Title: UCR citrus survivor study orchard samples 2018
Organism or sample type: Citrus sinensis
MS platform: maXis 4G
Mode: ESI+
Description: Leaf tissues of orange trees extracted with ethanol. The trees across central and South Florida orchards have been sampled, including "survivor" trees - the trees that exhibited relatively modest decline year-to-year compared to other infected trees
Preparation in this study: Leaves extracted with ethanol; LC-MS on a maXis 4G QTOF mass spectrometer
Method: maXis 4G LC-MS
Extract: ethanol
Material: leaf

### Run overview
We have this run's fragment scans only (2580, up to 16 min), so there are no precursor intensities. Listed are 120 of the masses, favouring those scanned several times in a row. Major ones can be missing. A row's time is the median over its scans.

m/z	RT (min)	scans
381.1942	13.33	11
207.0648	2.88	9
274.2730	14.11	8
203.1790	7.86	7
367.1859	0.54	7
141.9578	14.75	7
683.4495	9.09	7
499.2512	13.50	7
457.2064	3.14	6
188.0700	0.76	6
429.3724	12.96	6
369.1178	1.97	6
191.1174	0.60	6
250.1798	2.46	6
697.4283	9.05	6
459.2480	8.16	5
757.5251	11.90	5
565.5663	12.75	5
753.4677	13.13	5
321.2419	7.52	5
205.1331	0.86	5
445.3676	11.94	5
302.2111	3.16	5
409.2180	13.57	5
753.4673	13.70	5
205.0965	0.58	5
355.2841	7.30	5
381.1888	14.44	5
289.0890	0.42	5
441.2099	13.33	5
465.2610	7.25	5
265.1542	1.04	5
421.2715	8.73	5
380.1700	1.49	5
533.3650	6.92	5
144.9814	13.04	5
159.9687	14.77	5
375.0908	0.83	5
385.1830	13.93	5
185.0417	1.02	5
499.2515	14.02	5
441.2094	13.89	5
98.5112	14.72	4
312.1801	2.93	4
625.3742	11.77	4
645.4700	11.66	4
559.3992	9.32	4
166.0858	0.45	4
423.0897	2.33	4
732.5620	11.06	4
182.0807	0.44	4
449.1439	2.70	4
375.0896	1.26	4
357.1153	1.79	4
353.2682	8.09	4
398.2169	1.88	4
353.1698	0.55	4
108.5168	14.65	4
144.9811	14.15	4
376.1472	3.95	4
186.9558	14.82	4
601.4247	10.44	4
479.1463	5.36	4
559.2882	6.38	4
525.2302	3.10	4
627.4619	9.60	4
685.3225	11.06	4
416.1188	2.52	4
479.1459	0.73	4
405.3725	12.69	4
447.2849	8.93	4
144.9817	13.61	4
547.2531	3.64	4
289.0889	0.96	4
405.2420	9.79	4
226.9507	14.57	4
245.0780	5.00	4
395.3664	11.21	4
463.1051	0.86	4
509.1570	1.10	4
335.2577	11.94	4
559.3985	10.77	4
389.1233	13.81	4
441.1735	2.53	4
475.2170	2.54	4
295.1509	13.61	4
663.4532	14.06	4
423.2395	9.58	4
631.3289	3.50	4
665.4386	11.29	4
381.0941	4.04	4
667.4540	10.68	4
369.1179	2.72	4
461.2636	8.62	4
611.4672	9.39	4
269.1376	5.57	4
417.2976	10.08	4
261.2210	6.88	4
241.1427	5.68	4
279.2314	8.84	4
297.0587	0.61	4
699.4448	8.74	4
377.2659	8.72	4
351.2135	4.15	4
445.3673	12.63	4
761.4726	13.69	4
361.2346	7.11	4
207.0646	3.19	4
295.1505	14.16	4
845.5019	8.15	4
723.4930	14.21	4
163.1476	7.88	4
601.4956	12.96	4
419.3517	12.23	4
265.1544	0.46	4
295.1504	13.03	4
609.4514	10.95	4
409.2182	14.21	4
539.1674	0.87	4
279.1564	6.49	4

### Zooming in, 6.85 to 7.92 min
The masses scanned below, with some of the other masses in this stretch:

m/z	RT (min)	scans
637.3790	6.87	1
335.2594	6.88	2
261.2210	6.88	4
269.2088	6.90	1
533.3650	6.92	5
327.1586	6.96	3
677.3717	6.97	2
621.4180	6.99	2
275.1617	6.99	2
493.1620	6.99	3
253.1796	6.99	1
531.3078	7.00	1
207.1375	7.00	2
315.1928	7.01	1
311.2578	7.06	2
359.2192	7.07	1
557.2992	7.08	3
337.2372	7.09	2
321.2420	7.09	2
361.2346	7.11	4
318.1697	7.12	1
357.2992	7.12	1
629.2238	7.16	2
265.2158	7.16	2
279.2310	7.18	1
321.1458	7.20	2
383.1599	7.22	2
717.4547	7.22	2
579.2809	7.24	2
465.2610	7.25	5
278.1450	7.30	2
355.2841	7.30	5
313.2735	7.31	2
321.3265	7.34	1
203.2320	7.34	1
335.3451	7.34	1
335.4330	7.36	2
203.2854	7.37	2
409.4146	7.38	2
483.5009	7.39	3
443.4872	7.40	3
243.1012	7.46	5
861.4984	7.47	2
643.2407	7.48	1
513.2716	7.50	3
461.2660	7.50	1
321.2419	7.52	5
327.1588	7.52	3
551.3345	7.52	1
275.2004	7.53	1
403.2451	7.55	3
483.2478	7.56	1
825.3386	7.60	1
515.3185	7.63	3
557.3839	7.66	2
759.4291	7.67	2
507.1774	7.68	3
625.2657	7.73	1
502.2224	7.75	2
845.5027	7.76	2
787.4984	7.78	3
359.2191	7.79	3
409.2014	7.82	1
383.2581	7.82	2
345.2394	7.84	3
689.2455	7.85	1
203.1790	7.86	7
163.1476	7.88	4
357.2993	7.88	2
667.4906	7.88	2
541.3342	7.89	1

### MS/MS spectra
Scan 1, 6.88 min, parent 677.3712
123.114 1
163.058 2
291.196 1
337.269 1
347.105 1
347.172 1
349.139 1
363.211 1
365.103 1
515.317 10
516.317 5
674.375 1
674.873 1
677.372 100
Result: Ion formula probably C31H58NaO14+. This scan alone may not settle the call. (p = 0.89).
Peaks: 515.317 C25H48NaO9+ | 365.103 C12H22NaO11+ | 363.211 C28H27+ | 337.269 C19H38NaO3+

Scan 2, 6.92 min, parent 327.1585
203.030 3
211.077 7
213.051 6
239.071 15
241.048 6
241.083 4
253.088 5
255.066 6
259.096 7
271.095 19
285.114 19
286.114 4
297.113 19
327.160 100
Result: The ion is C20H23O4+. This scan alone may not settle the call.

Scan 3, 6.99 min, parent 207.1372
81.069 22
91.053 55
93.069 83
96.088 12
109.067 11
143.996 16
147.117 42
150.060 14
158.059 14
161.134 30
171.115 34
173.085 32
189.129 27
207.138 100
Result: The ion is C13H19O2+.

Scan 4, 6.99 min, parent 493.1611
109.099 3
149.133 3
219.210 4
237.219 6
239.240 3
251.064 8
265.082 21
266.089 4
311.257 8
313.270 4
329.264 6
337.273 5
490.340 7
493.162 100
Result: Ion formula probably C29H26NaO6+. This scan alone may not settle the call.

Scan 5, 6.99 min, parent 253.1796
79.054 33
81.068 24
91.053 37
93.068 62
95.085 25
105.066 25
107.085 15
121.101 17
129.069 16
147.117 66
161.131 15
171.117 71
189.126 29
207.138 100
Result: The ion is C15H25O3+. (p = 1.00).
Peaks: 207.138 C13H19O2+ | 189.126 C13H17O+ | 161.131 C12H17+ | 147.117 C11H15+ | 129.069 C10H9+ | 121.101 C9H13+ | 107.085 C8H11+ | 95.085 C7H11+ | 79.054 C6H7+

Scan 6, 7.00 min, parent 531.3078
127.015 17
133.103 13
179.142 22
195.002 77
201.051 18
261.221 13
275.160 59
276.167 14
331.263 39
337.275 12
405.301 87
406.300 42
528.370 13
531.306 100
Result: No annotation.

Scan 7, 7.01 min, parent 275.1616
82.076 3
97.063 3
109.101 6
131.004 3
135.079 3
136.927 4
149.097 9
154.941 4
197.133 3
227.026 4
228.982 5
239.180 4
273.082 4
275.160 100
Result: Ion formula probably C15H24NaO3+.

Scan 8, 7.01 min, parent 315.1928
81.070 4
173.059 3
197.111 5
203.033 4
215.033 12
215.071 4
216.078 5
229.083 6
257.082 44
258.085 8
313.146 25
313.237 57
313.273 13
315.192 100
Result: Ion formula probably C18H28NaO3+. This ion alone may not settle the call. Much of the strong signal is not assigned to this ion.

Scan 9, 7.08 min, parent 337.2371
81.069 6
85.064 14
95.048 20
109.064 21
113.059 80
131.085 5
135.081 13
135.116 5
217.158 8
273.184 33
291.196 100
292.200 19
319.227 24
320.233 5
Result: The ion is C20H33O4+. (p = 0.96). Likely class: Fatty Acyls.
Peaks: 319.227 C20H31O3+ | 291.196 C18H27O3+ | 273.184 C18H25O2+ | 217.158 C15H21O+ | 135.116 C10H15+ | 135.081 C9H11O+ | 131.085 C10H11+ | 113.059 C6H9O2+ | 109.064 C7H9O+ | 95.048 C6H7O+ | 85.064 C5H9O+ | 81.069 C6H9+

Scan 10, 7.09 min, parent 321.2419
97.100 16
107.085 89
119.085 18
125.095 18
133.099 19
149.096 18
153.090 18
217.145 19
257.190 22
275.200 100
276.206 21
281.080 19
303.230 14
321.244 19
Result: The ion is C20H33O3+. (p = 1.00).
Peaks: 321.244 C20H33O3+ precursor | 303.230 C20H31O2+ | 276.206 C18H28O2+• | 275.200 C18H27O2+ | 153.090 C9H13O2+ | 149.096 C10H13O+ | 125.095 C8H13O+ | 119.085 C9H11+ | 107.085 C8H11+ | 97.100 C7H13+

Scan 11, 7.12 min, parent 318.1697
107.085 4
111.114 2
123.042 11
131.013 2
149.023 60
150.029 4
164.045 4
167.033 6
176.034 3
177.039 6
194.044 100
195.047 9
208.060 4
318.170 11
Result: The ion is C18H24NO4+. (p = 1.00).
Peaks: 318.170 C18H24NO4+ precursor | 208.060 C10H10NO4+ | 194.044 C9H8NO4+ | 167.033 C8H7O4+ | 149.023 C8H5O3+ | 107.085 C8H11+

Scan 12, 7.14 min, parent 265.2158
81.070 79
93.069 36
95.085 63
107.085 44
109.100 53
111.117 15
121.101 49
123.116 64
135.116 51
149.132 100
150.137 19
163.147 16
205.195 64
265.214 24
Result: The ion is C17H29O2+. (p = 1.00).
Peaks: 265.214 C17H29O2+ precursor | 205.195 C15H25+ | 163.147 C12H19+ | 149.132 C11H17+ | 135.116 C10H15+ | 123.116 C9H15+ | 121.101 C9H13+ | 111.117 C8H15+ | 109.100 C8H13+ | 107.085 C8H11+ | 95.085 C7H11+ | 93.069 C7H9+ | 81.070 C6H9+

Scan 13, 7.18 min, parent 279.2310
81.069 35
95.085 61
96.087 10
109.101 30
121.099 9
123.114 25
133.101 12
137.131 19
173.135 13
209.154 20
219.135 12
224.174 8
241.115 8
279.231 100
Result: The ion is C18H31O2+. (p = 1.00).
Peaks: 279.231 C18H31O2+ precursor | 133.101 C10H13+ | 109.101 C8H13+ | 95.085 C7H11+ | 81.069 C6H9+

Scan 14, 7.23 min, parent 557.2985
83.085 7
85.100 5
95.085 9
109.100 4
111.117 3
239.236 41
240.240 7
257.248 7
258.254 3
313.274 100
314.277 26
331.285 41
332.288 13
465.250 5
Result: Ion C25H49O11S+, likely [M+H]+ of C25H48O11S; structure open. (p = 0.97). Likely class: Glycerolipids.
Peaks: 465.250 C22H41O8S+ | 313.274 C19H37O3+ | 239.236 C16H31O+ | 95.085 C7H11+ | 85.100 C6H13+ | 83.085 C6H11+

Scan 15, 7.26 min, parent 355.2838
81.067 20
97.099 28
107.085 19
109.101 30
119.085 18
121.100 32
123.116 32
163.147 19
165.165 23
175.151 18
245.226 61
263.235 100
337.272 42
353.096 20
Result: Tentative: MG 18:2 (C21H38O4, [M+H]+). (monoacylglycerol).
Peaks: 337.272 C21H37O3+ | 263.235 C18H31O+ | 245.226 C18H29+ | 163.147 C12H19+ | 123.116 C9H15+ | 121.100 C9H13+ | 119.085 C9H11+ | 109.101 C8H13+ | 107.085 C8H11+

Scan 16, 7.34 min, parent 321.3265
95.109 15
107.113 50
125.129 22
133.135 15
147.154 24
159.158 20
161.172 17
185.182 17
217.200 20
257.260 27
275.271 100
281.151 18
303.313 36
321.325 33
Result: Ion formula probably C21H41N2+. Much of the strong signal is not assigned to this ion.

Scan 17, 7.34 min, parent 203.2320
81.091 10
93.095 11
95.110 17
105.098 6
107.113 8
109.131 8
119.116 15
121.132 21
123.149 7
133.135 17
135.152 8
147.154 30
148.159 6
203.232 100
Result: Not annotated.

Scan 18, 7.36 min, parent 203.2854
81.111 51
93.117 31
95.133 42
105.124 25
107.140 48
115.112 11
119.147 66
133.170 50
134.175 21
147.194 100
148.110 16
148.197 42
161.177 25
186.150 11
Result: Unknown.

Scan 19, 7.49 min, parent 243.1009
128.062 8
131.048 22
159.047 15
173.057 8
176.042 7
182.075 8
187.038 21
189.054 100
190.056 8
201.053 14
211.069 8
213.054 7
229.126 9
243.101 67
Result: The ion is C15H15O3+. (p = 1.00). Likely class: Coumarins and derivatives.
Possible structures (probability): Auraptenol, C=C(C)C(O)Cc1c(OC)ccc2ccc(=O)oc12 as [M+H-H2O]+, p=0.15 | Meranzin, COc1ccc2ccc(=O)oc2c1CC(O)C(C)(C)O as [M+H-2H2O]+, p=0.04 | none of these, p=0.81
Peaks: 243.101 C15H15O3+ precursor | 213.054 C13H9O3+ | 201.053 C12H9O3+ | 189.054 C11H9O3+ | 187.038 C11H7O3+ | 131.048 C9H7O+

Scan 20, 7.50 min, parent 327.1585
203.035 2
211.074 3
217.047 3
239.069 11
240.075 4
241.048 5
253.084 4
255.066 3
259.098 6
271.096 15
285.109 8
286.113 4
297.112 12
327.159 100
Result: Ion C20H23O4+, likely [M+H]+ of C20H22O4; structure open. (p = 0.98).
Possible structures for C20H22O4 [M+H]+ (probability): Dentatin, C=CC(C)(C)c1c2c(c(OC)c3ccc(=O)oc13)C=CC(C)(C)O2, p=0.29 | C=CC(C)(C)c1c(OC)c2c(c3ccc(=O)oc13)OC(C)(C)C=C2, p=0.17 | none of these, p=0.54
Peaks: 327.159 C20H23O4+ precursor | 297.112 C18H17O4+ | 271.096 C16H15O4+ | 253.084 C16H13O3+ | 241.048 C14H9O4+ | 239.069 C15H11O3+ | 211.074 C14H11O2+

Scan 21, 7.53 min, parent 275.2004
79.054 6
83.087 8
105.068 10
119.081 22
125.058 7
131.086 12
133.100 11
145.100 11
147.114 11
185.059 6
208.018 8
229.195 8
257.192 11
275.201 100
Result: The ion is C18H27O2+. Possibly formed in the source.

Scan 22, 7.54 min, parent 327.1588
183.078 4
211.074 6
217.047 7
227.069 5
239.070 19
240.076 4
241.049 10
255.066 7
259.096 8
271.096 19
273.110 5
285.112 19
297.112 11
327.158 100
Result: The ion is C20H23O4+. (p = 1.00).
Peaks: 327.158 C20H23O4+ precursor | 297.112 C18H17O4+ | 285.112 C17H17O4+ | 273.110 C16H17O4+ | 271.096 C16H15O4+ | 259.096 C15H15O4+ | 241.049 C14H9O4+ | 239.070 C15H11O3+ | 227.069 C14H11O3+ | 211.074 C14H11O2+

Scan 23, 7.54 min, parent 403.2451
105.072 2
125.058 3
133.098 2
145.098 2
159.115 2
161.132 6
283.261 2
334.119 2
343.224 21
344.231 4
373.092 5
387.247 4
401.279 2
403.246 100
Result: The ion is C22H36NaO5+. (p = 0.91).
Peaks: 403.246 C22H36NaO5+ precursor | 344.231 C20H33NaO3+• | 283.261 C18H35O2+ | 161.132 C12H17+ | 125.058 C7H9O2+

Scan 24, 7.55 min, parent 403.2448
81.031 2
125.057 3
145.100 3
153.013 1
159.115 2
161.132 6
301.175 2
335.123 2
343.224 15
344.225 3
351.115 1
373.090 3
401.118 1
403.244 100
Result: Ion C22H36NaO5+, likely [M+Na]+ of C22H36O5; structure open. (p = 0.92). Likely class: Prenol lipids.
Peaks: 403.244 C22H36NaO5+ precursor | 301.175 C17H26NaO3+ | 161.132 C12H17+ | 159.115 C12H15+ | 145.100 C11H13+ | 125.057 C5H10NaO2+ | 81.031 C3H6NaO+

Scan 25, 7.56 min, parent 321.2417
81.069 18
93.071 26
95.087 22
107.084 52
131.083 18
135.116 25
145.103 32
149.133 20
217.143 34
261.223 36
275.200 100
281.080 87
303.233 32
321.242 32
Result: The ion is C20H33O3+.

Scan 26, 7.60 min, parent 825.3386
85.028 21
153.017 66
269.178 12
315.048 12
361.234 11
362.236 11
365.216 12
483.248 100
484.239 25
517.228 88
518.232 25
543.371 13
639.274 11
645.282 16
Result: Low-mass fragments fit 85.028 C4H5O2+.

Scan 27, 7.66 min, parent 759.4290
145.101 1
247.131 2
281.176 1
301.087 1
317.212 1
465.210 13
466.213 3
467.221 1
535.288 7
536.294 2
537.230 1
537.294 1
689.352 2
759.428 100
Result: Low-mass fragments fit 145.101 C11H13+.

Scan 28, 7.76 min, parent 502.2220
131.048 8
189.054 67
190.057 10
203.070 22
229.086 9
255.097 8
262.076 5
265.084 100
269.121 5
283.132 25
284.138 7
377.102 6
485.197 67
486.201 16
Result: Ion C30H32NO6+, likely [M+NH4]+ of C30H28O6; structure open. (p = 0.98). Likely class: Coumarins and derivatives.
Peaks: 377.102 C22H17O6+ | 283.132 C18H19O3+ | 265.084 C17H13O3+ | 229.086 C14H13O3+ | 203.070 C12H11O3+ | 189.054 C11H9O3+ | 131.048 C9H7O+

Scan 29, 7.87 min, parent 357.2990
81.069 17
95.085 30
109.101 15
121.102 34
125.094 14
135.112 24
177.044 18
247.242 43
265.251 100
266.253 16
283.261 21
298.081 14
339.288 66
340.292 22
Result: Ion C21H41O4+, likely [M+H]+ of C21H40O4; structure open. (p = 0.94). Likely class: Glycerolipids.
Peaks: 339.288 C21H39O3+ | 283.261 C18H35O2+ | 265.251 C18H33O+ | 247.242 C18H31+ | 109.101 C8H13+ | 95.085 C7H11+ | 81.069 C6H9+

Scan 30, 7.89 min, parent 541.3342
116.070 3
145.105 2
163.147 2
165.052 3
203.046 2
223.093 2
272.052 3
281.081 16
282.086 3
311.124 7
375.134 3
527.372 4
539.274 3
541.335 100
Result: Low-mass fragments fit 163.147 C12H19+, 116.070 C5H10NO2+.

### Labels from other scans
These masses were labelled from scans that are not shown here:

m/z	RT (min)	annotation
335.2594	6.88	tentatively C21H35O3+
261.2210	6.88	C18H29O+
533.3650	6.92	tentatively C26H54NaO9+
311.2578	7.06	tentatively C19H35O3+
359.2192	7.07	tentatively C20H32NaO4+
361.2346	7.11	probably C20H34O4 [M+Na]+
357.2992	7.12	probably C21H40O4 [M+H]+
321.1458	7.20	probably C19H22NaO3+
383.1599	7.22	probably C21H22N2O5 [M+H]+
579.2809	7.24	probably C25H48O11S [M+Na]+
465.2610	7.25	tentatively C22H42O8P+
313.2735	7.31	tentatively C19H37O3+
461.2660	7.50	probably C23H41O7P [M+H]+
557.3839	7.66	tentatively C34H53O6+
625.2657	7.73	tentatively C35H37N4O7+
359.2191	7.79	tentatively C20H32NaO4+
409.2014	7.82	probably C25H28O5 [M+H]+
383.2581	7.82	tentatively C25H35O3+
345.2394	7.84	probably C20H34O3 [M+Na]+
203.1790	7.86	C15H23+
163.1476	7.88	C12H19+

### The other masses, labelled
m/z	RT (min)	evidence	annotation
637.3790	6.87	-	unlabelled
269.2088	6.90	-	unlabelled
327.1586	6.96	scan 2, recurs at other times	probably C20H23O4+ (perhaps background, or a peak's tail)
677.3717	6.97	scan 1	tentatively C31H58NaO14+
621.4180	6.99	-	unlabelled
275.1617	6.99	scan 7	tentatively C15H24NaO3+
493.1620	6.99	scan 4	tentatively C29H26NaO6+
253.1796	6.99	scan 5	C15H25O3+
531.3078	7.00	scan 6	unlabelled
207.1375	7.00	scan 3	probably C13H19O2+
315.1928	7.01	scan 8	tentatively C18H28NaO3+ (the spectrum may be mixed)
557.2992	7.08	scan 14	probably C25H48O11S [M+H]+
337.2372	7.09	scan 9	C20H33O4+
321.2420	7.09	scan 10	C20H33O3+
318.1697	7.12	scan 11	C18H24NO4+
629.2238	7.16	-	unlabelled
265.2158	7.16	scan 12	C17H29O2+
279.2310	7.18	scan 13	C18H31O2+
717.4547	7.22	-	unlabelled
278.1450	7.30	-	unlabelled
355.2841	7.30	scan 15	tentatively MG 18:2 or an isomer, C21H38O4 [M+H]+
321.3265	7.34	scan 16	tentatively C21H41N2+ (the spectrum may be mixed)
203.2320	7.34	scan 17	unlabelled
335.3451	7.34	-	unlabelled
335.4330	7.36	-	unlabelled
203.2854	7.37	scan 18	unlabelled
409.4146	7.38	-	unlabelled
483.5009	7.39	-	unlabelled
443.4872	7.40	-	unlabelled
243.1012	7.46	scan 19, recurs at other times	C15H15O3+ (perhaps background, or a peak's tail)
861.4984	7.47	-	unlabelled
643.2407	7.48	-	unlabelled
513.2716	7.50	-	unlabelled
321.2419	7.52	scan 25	probably C20H33O3+
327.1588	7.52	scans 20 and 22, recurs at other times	probably C20H22O4 [M+H]+ (perhaps background, or a peak's tail)
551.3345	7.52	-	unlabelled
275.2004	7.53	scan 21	probably C18H27O2+
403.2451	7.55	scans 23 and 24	probably C22H36O5 [M+Na]+
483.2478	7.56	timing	probably [M+Na]+ of the molecule that gives 461.2660 (C23H41O7P)
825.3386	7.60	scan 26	unlabelled
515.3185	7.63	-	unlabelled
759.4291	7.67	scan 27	unlabelled
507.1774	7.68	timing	probably [M+Na]+ of the molecule that gives 502.2224 (C30H28O6)
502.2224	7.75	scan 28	probably C30H28O6 [M+NH4]+
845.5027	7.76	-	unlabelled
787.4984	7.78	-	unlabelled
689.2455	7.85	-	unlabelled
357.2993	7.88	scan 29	probably C21H40O4 [M+H]+
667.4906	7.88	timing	probably [2M+Na]+ of the molecule that gives 345.2394 (C20H34O3)
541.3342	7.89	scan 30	unlabelled

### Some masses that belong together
- At 7.50 min, 2 masses probably come from one molecule, C23H41O7P: 461.2660 [M+H]+ and 483.2478 [M+Na]+.
- At 7.75 min, 2 masses probably come from one molecule, C30H28O6: 502.2224 [M+NH4]+ and 507.1774 [M+Na]+.
- At 7.84 min, 2 masses probably come from one molecule, C20H34O3: 345.2394 [M+Na]+ and 667.4906 [2M+Na]+.